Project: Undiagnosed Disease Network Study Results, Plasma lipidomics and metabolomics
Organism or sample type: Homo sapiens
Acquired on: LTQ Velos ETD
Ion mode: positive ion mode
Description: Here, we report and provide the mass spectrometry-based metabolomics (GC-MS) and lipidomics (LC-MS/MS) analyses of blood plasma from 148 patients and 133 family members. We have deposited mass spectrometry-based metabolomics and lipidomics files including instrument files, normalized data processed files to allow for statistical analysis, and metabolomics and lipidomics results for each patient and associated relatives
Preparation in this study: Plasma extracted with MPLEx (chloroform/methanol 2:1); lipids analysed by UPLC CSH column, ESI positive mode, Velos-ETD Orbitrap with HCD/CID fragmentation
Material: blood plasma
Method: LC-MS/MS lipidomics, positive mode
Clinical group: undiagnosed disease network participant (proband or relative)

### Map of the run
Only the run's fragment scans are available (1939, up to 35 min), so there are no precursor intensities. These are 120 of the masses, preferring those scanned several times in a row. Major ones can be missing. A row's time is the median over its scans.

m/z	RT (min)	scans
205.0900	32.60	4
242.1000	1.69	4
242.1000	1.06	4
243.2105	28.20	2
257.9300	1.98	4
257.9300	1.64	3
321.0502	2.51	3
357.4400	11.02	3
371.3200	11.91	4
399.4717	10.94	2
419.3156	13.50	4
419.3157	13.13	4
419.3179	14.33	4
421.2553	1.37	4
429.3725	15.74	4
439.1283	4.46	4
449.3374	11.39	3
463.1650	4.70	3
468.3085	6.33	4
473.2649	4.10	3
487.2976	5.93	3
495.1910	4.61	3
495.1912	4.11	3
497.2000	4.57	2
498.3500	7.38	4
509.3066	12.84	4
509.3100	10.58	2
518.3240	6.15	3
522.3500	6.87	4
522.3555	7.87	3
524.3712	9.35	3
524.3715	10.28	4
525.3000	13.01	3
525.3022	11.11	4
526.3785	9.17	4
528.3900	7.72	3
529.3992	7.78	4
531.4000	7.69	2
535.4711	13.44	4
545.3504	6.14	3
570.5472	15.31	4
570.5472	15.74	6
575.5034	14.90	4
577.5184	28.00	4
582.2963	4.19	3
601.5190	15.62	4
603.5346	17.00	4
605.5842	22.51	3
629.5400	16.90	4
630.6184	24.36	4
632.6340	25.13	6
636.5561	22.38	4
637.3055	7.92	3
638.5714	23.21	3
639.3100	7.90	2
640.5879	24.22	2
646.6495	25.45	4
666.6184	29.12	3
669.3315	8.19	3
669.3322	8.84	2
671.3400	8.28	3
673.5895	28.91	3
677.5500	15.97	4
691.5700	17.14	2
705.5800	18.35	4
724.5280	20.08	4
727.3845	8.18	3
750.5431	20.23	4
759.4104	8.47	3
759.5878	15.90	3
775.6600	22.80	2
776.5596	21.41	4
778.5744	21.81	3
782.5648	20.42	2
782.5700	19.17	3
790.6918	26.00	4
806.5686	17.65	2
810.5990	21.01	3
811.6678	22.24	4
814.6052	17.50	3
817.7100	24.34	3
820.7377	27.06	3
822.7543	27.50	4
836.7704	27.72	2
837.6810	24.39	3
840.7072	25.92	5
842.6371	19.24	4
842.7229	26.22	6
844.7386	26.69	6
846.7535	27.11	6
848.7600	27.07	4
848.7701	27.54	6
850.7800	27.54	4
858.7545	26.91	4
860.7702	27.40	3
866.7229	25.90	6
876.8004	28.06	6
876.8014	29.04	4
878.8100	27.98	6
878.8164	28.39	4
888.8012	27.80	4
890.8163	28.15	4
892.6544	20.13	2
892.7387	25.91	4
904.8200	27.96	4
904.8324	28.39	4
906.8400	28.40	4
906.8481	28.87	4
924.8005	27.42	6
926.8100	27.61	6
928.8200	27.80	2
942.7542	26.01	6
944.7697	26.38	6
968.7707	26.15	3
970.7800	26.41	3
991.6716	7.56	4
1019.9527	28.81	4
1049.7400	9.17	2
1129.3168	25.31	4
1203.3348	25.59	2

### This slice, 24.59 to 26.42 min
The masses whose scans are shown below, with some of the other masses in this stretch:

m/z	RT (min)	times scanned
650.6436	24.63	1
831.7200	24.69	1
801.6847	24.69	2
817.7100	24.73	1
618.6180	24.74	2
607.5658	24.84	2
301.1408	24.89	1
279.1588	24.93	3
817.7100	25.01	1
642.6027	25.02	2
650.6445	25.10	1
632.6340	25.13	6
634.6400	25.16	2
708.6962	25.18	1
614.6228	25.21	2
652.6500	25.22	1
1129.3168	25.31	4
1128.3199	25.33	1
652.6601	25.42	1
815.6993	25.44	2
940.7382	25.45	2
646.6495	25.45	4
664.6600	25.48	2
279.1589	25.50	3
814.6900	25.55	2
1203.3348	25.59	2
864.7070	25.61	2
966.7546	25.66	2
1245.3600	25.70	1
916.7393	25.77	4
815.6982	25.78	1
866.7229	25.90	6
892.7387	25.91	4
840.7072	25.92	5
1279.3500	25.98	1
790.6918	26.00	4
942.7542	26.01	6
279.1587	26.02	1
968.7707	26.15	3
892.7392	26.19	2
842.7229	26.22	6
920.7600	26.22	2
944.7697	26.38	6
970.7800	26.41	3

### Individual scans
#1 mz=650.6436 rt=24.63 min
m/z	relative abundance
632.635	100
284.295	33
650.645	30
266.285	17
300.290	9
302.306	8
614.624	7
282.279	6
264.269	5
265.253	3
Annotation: Tentatively the lipid Cer 42:1;O2 (C42H83NO3, [M+H]+).
Annotated peaks: 264.269 C18H34N+; 266.285 C18H36N+; 282.279 C18H36NO+; 284.295 C18H38NO+; 300.290 C18H38NO2+; 302.306 C18H40NO2+; 614.624 C42H80NO+ (loss of 2 H2O); 632.635 C42H82NO2+ (loss of H2O); 650.645 precursor

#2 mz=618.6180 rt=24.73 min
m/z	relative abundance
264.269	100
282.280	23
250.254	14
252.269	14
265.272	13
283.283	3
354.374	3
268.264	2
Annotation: The fragments point to ceramide: Cer 18:1;O2/23:0, C41H81NO3, [M+H-H2O]+.
Annotated peaks: 250.254 C17H32N+; 252.269 C17H34N+; 264.269 C18H34N+; 282.280 C18H36NO+

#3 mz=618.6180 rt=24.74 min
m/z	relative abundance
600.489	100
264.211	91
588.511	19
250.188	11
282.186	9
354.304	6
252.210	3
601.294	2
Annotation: The ion is C41H80NO2+. This scan alone may not settle the call. Much of the strong signal is not assigned to this ion.

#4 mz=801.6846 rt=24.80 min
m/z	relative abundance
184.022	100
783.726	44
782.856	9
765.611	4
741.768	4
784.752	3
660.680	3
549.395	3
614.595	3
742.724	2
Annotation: Ion formula probably C46H94N2O6P+. This scan alone may not settle the call.

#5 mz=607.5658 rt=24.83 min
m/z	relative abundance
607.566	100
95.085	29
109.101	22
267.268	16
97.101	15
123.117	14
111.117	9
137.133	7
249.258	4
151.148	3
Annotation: The ion is C39H75O4+. Likely class: Glycerolipids.
Annotated peaks: 95.085 C7H11+; 97.101 C7H13+; 109.101 C8H13+; 111.117 C8H15+; 123.117 C9H15+; 137.133 C10H17+; 151.148 C11H19+; 249.258 C18H33+; 267.268 C18H35O+; 607.566 precursor

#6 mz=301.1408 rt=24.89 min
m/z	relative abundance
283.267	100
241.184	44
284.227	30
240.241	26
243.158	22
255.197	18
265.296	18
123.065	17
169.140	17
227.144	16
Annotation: The ion is C16H22NaO4+. Another ion of the same compound would help confirm this. Much of the strong signal is not assigned to this ion.

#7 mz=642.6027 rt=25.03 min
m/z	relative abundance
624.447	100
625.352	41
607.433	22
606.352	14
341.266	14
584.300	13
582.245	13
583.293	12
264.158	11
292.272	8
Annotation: Ion formula probably C39H80NO5+. This scan alone may not settle the call.

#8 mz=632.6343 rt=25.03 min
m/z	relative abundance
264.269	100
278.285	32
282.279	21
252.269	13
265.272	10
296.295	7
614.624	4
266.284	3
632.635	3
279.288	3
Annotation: [M+H-H2O]+ of Cer 42:1;O2, C42H83NO3 (rule-based lipid annotation).
Annotated peaks: 252.269 C17H34N+; 264.269 C18H34N+; 278.285 C19H36N+; 282.279 C18H36NO+; 296.295 C19H38NO+; 632.635 precursor

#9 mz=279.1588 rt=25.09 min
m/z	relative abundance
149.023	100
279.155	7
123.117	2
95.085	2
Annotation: Tentatively Dibutyl phthalate, CCCCOC(=O)c1ccccc1C(=O)OCCCC or a related isomer (C16H22O4, [M+H]+).
Annotated peaks: 149.023 C8H5O3+ (loss of C8H18O)

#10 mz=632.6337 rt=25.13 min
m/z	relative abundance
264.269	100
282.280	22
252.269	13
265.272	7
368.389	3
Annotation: The ion is C42H82NO2+. Likely class: Sphingolipids.
Annotated peaks: 252.269 C17H34N+; 264.269 C18H34N+; 282.280 C18H36NO+

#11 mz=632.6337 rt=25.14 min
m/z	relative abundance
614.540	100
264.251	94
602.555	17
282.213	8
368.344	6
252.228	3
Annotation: Ion formula probably C42H82NO2+. This scan alone may not settle the call. Much of the strong signal is not assigned to this ion.

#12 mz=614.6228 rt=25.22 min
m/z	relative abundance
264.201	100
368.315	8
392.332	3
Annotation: Elutes with scan 8, and the two masses fit one molecule, C42H83NO3, as [M+H-H2O]+ there and [M+H-2H2O]+ here. The ion is then C42H80NO+.

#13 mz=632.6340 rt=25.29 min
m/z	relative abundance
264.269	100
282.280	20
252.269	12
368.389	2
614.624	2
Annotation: The fragments point to ceramide: Cer 18:1;O2/24:0, C42H83NO3, [M+H-H2O]+.
Annotated peaks: 252.269 C17H34N+; 264.269 C18H34N+; 282.280 C18H36NO+

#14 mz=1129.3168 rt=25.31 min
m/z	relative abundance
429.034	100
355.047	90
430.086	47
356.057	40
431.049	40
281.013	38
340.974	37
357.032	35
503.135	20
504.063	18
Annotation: Reads as siloxane background ion. This scan alone may not settle the call.

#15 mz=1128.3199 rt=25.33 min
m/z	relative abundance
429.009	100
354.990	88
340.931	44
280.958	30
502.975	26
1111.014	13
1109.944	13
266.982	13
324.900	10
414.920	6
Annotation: Reads as siloxane background ion. This scan alone may not settle the call.

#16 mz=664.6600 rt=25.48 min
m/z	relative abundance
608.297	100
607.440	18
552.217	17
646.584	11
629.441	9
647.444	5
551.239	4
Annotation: The ion is C43H86NO3+. This scan alone may not settle the call. Much of the strong signal is not assigned to this ion.

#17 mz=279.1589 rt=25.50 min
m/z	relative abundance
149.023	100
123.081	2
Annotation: C16H23O4+; most likely C16H22O4 as [M+H]+. No structure assigned.
Annotated peaks: 149.023 C8H5O3+ (loss of C8H18O)

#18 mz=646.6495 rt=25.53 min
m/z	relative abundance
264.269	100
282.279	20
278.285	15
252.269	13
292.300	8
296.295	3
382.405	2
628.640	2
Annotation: Lipid: Cer 18:1;O2/25:0 (C43H85NO3, [M+H-H2O]+).
Annotated peaks: 252.269 C17H34N+; 264.269 C18H34N+; 278.285 C19H36N+; 282.279 C18H36NO+; 292.300 C20H38N+

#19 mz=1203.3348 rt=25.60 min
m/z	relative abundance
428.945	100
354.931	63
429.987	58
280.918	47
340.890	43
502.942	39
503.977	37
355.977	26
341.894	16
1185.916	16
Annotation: Reads as siloxane background ion. This scan alone may not settle the call.

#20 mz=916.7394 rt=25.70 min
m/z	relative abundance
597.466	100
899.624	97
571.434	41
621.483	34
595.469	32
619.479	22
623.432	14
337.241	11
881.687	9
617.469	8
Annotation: The ion is C59H98NO6+.
Annotated peaks: 337.241 C23H31NO+•; 571.434 C36H59O5+; 597.466 C42H61O2+; 619.479 C37H65NO6+•; 623.432 C39H59O6+

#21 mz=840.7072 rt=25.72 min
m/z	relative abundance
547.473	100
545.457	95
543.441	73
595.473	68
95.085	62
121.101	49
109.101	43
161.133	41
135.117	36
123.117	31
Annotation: Level 3: TG 50:6 | C53H90O6 | [M+NH4]+.
Annotated peaks: 95.085 C7H11+; 109.101 C8H13+; 121.101 C9H13+; 123.117 C9H15+; 135.117 C10H15+; 161.133 C12H17+; 543.441 C35H59O4+; 545.457 C35H61O4+; 547.473 C35H63O4+; 595.473 C39H63O4+

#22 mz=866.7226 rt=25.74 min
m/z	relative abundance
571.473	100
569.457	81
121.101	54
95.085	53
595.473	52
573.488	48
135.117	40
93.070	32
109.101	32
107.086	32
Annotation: Level 3: TG 52:7 | C55H92O6 | [M+NH4]+.
Annotated peaks: 93.070 C7H9+; 95.085 C7H11+; 107.086 C8H11+; 109.101 C8H13+; 121.101 C9H13+; 135.117 C10H15+; 569.457 C37H61O4+; 571.473 C37H63O4+; 573.488 C37H65O4+; 595.473 C39H63O4+

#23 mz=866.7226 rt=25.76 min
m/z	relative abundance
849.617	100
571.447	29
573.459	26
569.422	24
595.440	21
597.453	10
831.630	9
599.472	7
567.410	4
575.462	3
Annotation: Ion formula probably C55H96NO6+. Much of the strong signal is not assigned to this ion.

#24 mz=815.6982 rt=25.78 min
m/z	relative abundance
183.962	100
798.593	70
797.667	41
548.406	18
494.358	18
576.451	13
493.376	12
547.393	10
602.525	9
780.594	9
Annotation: The ion is C47H96N2O6P+. This scan alone may not settle the call. Much of the strong signal is not assigned to this ion.

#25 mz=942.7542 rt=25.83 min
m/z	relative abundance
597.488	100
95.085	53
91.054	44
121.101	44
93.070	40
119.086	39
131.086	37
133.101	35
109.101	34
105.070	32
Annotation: [M+NH4]+ of TG 58:11, C61H96O6 (rule-based lipid annotation).
Annotated peaks: 91.054 C7H7+; 93.070 C7H9+; 95.085 C7H11+; 105.070 C8H9+; 109.101 C8H13+; 119.086 C9H11+; 121.101 C9H13+; 131.086 C10H11+; 133.101 C10H13+; 597.488 C39H65O4+

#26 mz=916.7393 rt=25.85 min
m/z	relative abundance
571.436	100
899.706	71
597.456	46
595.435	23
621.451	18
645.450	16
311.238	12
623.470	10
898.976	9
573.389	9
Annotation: Ion formula probably C59H98NO6+.
Annotated peaks: 311.238 C22H31O+; 571.436 C36H59O5+; 595.435 C38H59O5+; 597.456 C41H59NO2+•; 621.451 C40H61O5+; 645.450 C42H61O5+

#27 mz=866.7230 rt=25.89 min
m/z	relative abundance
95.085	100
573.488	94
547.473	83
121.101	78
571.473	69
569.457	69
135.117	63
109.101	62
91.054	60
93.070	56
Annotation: Level 3: TG 52:7 | C55H92O6 | [M+NH4]+.
Annotated peaks: 91.054 C7H7+; 93.070 C7H9+; 95.085 C7H11+; 109.101 C8H13+; 121.101 C9H13+; 135.117 C10H15+; 547.473 C35H63O4+; 569.457 C37H61O4+; 571.473 C37H63O4+; 573.488 C37H65O4+

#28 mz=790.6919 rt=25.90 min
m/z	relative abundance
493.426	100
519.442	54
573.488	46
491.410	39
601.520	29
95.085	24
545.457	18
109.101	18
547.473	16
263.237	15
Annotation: triacylglycerol; TG 46:3; C49H88O6; [M+NH4]+. Sum composition; the individual chains are not resolved.
Annotated peaks: 95.085 C7H11+; 109.101 C8H13+; 263.237 C18H31O+; 491.410 C31H55O4+; 493.426 C31H57O4+; 519.442 C33H59O4+; 545.457 C35H61O4+; 547.473 C35H63O4+; 573.488 C37H65O4+; 601.520 C39H69O4+ (loss of C10H23NO2)

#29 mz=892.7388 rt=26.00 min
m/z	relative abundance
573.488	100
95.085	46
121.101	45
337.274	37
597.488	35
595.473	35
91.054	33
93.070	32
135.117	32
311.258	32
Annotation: triacylglycerol; TG 54:8; C57H94O6; [M+NH4]+.
Annotated peaks: 91.054 C7H7+; 93.070 C7H9+; 95.085 C7H11+; 121.101 C9H13+; 135.117 C10H15+; 311.258 C19H35O3+; 337.274 C21H37O3+; 573.488 C37H65O4+; 595.473 C39H63O4+; 597.488 C39H65O4+

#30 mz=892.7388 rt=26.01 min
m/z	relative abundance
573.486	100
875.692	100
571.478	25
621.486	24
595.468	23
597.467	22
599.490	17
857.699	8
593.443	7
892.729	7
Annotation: [M+NH4]+ of TG 54:8, C57H94O6 (rule-based lipid annotation).
Annotated peaks: 573.486 C37H65O4+; 599.490 C38H65NO4+•; 621.486 C41H65O4+; 892.729 precursor

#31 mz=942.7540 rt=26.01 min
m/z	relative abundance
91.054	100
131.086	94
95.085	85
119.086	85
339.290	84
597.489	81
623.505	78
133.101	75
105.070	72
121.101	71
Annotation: [M+NH4]+ of TG 58:11, C61H96O6 (rule-based lipid annotation).
Annotated peaks: 91.054 C7H7+; 95.085 C7H11+; 105.070 C8H9+; 119.086 C9H11+; 121.101 C9H13+; 131.086 C10H11+; 133.101 C10H13+; 339.290 C21H39O3+; 597.489 C39H65O4+; 623.505 C41H67O4+

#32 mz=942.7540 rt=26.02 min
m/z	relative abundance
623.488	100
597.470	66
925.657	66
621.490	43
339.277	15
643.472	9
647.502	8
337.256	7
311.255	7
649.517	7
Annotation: The ion is C61H100NO6+.

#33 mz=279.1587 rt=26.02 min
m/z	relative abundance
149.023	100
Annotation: Tentatively Dibutyl phthalate, CCCCOC(=O)c1ccccc1C(=O)OCCCC or a related isomer (C16H22O4, [M+H]+).
Annotated peaks: 149.023 C8H5O3+ (loss of C8H18O)

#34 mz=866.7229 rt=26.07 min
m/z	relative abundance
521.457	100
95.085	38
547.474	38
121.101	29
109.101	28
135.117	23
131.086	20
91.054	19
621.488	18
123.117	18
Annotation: Level 3: TG 52:7 | C55H92O6 | [M+NH4]+.
Annotated peaks: 91.054 C7H7+; 95.085 C7H11+; 109.101 C8H13+; 121.101 C9H13+; 123.117 C9H15+; 131.086 C10H11+; 135.117 C10H15+; 521.457 C33H61O4+; 547.474 C35H63O4+; 621.488 C41H65O4+

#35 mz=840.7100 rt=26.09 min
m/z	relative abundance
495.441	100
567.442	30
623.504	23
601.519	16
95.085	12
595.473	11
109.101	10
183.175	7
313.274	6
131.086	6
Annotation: Level 3: TG 50:6 | C53H90O6 | [M+NH4]+. Sum composition; the individual chains are not resolved.
Annotated peaks: 95.085 C7H11+; 109.101 C8H13+; 131.086 C10H11+; 183.175 C12H23O+; 313.274 C19H37O3+; 495.441 C31H59O4+; 567.442 C37H59O4+; 595.473 C39H63O4+; 601.519 C39H69O4+; 623.504 C41H67O4+

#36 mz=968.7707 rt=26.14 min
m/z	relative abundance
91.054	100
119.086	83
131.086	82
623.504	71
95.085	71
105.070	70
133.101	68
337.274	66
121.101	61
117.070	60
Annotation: [M+NH4]+ of TG 60:12, C63H98O6 (rule-based lipid annotation).
Annotated peaks: 91.054 C7H7+; 95.085 C7H11+; 105.070 C8H9+; 117.070 C9H9+; 119.086 C9H11+; 121.101 C9H13+; 131.086 C10H11+; 133.101 C10H13+; 337.274 C21H37O3+; 623.504 C41H67O4+

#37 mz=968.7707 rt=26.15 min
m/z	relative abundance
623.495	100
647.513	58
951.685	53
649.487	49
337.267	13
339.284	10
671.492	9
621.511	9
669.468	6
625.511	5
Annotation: The ion is C63H102NO6+.

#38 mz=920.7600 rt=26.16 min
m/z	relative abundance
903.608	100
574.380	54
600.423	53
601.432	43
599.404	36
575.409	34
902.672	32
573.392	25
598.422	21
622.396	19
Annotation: Ion formula probably C59H100NO6+. What was isolated is the M+2 isotope of that ion.

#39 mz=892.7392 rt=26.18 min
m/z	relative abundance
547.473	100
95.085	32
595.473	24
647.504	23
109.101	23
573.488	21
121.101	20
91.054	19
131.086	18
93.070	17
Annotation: Lipid: TG 54:8 (C57H94O6, [M+NH4]+).
Annotated peaks: 91.054 C7H7+; 93.070 C7H9+; 95.085 C7H11+; 109.101 C8H13+; 121.101 C9H13+; 131.086 C10H11+; 547.473 C35H63O4+; 573.488 C37H65O4+; 595.473 C39H63O4+; 647.504 C43H67O4+

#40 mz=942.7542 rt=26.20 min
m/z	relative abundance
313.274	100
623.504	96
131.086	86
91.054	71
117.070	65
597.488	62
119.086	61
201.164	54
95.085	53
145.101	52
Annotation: Level 3: TG 58:11 | C61H96O6 | [M+NH4]+.
Annotated peaks: 91.054 C7H7+; 95.085 C7H11+; 117.070 C9H9+; 119.086 C9H11+; 131.086 C10H11+; 145.101 C11H13+; 201.164 C15H21+; 313.274 C19H37O3+; 597.488 C39H65O4+; 623.504 C41H67O4+

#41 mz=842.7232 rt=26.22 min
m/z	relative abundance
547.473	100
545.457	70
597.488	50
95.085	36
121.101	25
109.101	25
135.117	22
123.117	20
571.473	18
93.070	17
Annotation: Lipid: TG 50:5 (C53H92O6, [M+NH4]+).
Annotated peaks: 93.070 C7H9+; 95.085 C7H11+; 109.101 C8H13+; 121.101 C9H13+; 123.117 C9H15+; 135.117 C10H15+; 545.457 C35H61O4+; 547.473 C35H63O4+; 571.473 C37H63O4+; 597.488 C39H65O4+

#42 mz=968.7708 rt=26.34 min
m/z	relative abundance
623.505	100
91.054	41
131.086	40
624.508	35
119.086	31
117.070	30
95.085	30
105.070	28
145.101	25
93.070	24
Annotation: [M+NH4]+ of TG 60:12, C63H98O6 (rule-based lipid annotation).
Annotated peaks: 91.054 C7H7+; 93.070 C7H9+; 95.085 C7H11+; 105.070 C8H9+; 117.070 C9H9+; 119.086 C9H11+; 131.086 C10H11+; 145.101 C11H13+; 623.505 C41H67O4+

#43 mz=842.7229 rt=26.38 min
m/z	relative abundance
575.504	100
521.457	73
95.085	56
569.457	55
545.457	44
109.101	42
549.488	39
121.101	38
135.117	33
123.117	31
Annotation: triacylglycerol; TG 50:5; C53H92O6; [M+NH4]+.
Annotated peaks: 95.085 C7H11+; 109.101 C8H13+; 121.101 C9H13+; 123.117 C9H15+; 135.117 C10H15+; 521.457 C33H61O4+; 545.457 C35H61O4+; 549.488 C35H65O4+; 569.457 C37H61O4+; 575.504 C37H67O4+

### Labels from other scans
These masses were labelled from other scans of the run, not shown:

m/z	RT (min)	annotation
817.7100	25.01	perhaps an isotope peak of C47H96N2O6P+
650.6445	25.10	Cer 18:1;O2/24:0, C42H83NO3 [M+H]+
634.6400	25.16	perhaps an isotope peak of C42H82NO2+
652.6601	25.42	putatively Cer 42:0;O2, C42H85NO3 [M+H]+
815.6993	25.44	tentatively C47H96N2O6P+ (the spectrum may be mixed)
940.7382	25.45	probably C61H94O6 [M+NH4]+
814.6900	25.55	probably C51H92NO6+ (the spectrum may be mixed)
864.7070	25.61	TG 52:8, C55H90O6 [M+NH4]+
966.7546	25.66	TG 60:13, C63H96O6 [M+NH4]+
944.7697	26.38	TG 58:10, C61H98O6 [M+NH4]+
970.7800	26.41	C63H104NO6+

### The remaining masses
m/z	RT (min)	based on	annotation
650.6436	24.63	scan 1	tentatively Cer 42:1;O2, C42H83NO3 [M+H]+
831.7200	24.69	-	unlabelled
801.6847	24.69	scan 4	tentatively C46H94N2O6P+
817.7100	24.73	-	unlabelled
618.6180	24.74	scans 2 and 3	Cer 18:1;O2/23:0, C41H81NO3 [M+H-H2O]+
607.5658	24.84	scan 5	C39H75O4+
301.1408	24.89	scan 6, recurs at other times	probably C16H22NaO4+ (the spectrum may be mixed) (perhaps background, or a peak's tail)
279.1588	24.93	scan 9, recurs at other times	tentatively Dibutyl phthalate or an isomer, C16H22O4 [M+H]+, usually a lab contaminant (perhaps background, or a peak's tail)
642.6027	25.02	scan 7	tentatively C39H80NO5+
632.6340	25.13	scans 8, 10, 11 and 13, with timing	probably [M+H-H2O]+ of the molecule that gives 650.6445 (Cer 18:1;O2/24:0)
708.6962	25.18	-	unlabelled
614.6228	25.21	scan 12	probably C42H80NO+ (the spectrum may be mixed)
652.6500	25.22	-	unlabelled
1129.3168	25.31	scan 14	probably a siloxane background ion
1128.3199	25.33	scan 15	probably a siloxane background ion
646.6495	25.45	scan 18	Cer 18:1;O2/25:0, C43H85NO3 [M+H-H2O]+
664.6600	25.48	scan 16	probably C43H86NO3+ (the spectrum may be mixed)
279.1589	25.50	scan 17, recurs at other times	probably C16H22O4 [M+H]+ (perhaps background, or a peak's tail)
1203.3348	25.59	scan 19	probably a siloxane background ion
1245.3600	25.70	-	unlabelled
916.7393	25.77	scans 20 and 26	C59H98NO6+
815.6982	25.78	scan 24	probably C47H96N2O6P+ (the spectrum may be mixed)
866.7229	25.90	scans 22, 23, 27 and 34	TG 52:7, C55H92O6 [M+NH4]+
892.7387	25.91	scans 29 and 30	TG 54:8, C57H94O6 [M+NH4]+
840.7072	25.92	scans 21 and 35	TG 50:6, C53H90O6 [M+NH4]+
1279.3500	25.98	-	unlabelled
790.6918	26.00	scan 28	TG 46:3, C49H88O6 [M+NH4]+
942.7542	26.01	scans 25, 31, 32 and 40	TG 58:11, C61H96O6 [M+NH4]+
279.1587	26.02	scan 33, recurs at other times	tentatively Dibutyl phthalate or an isomer, C16H22O4 [M+H]+, usually a lab contaminant (perhaps background, or a peak's tail)
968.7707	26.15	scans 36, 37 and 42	TG 60:12, C63H98O6 [M+NH4]+
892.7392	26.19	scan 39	TG 54:8, C57H94O6 [M+NH4]+
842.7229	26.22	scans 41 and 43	TG 50:5, C53H92O6 [M+NH4]+
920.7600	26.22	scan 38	perhaps an isotope peak of C59H100NO6+

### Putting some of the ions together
- At 25.10 min, 2 masses probably come from one molecule, Cer 18:1;O2/24:0 (C42H83NO3): 650.6445 [M+H]+ and 632.6340 [M+H-H2O]+.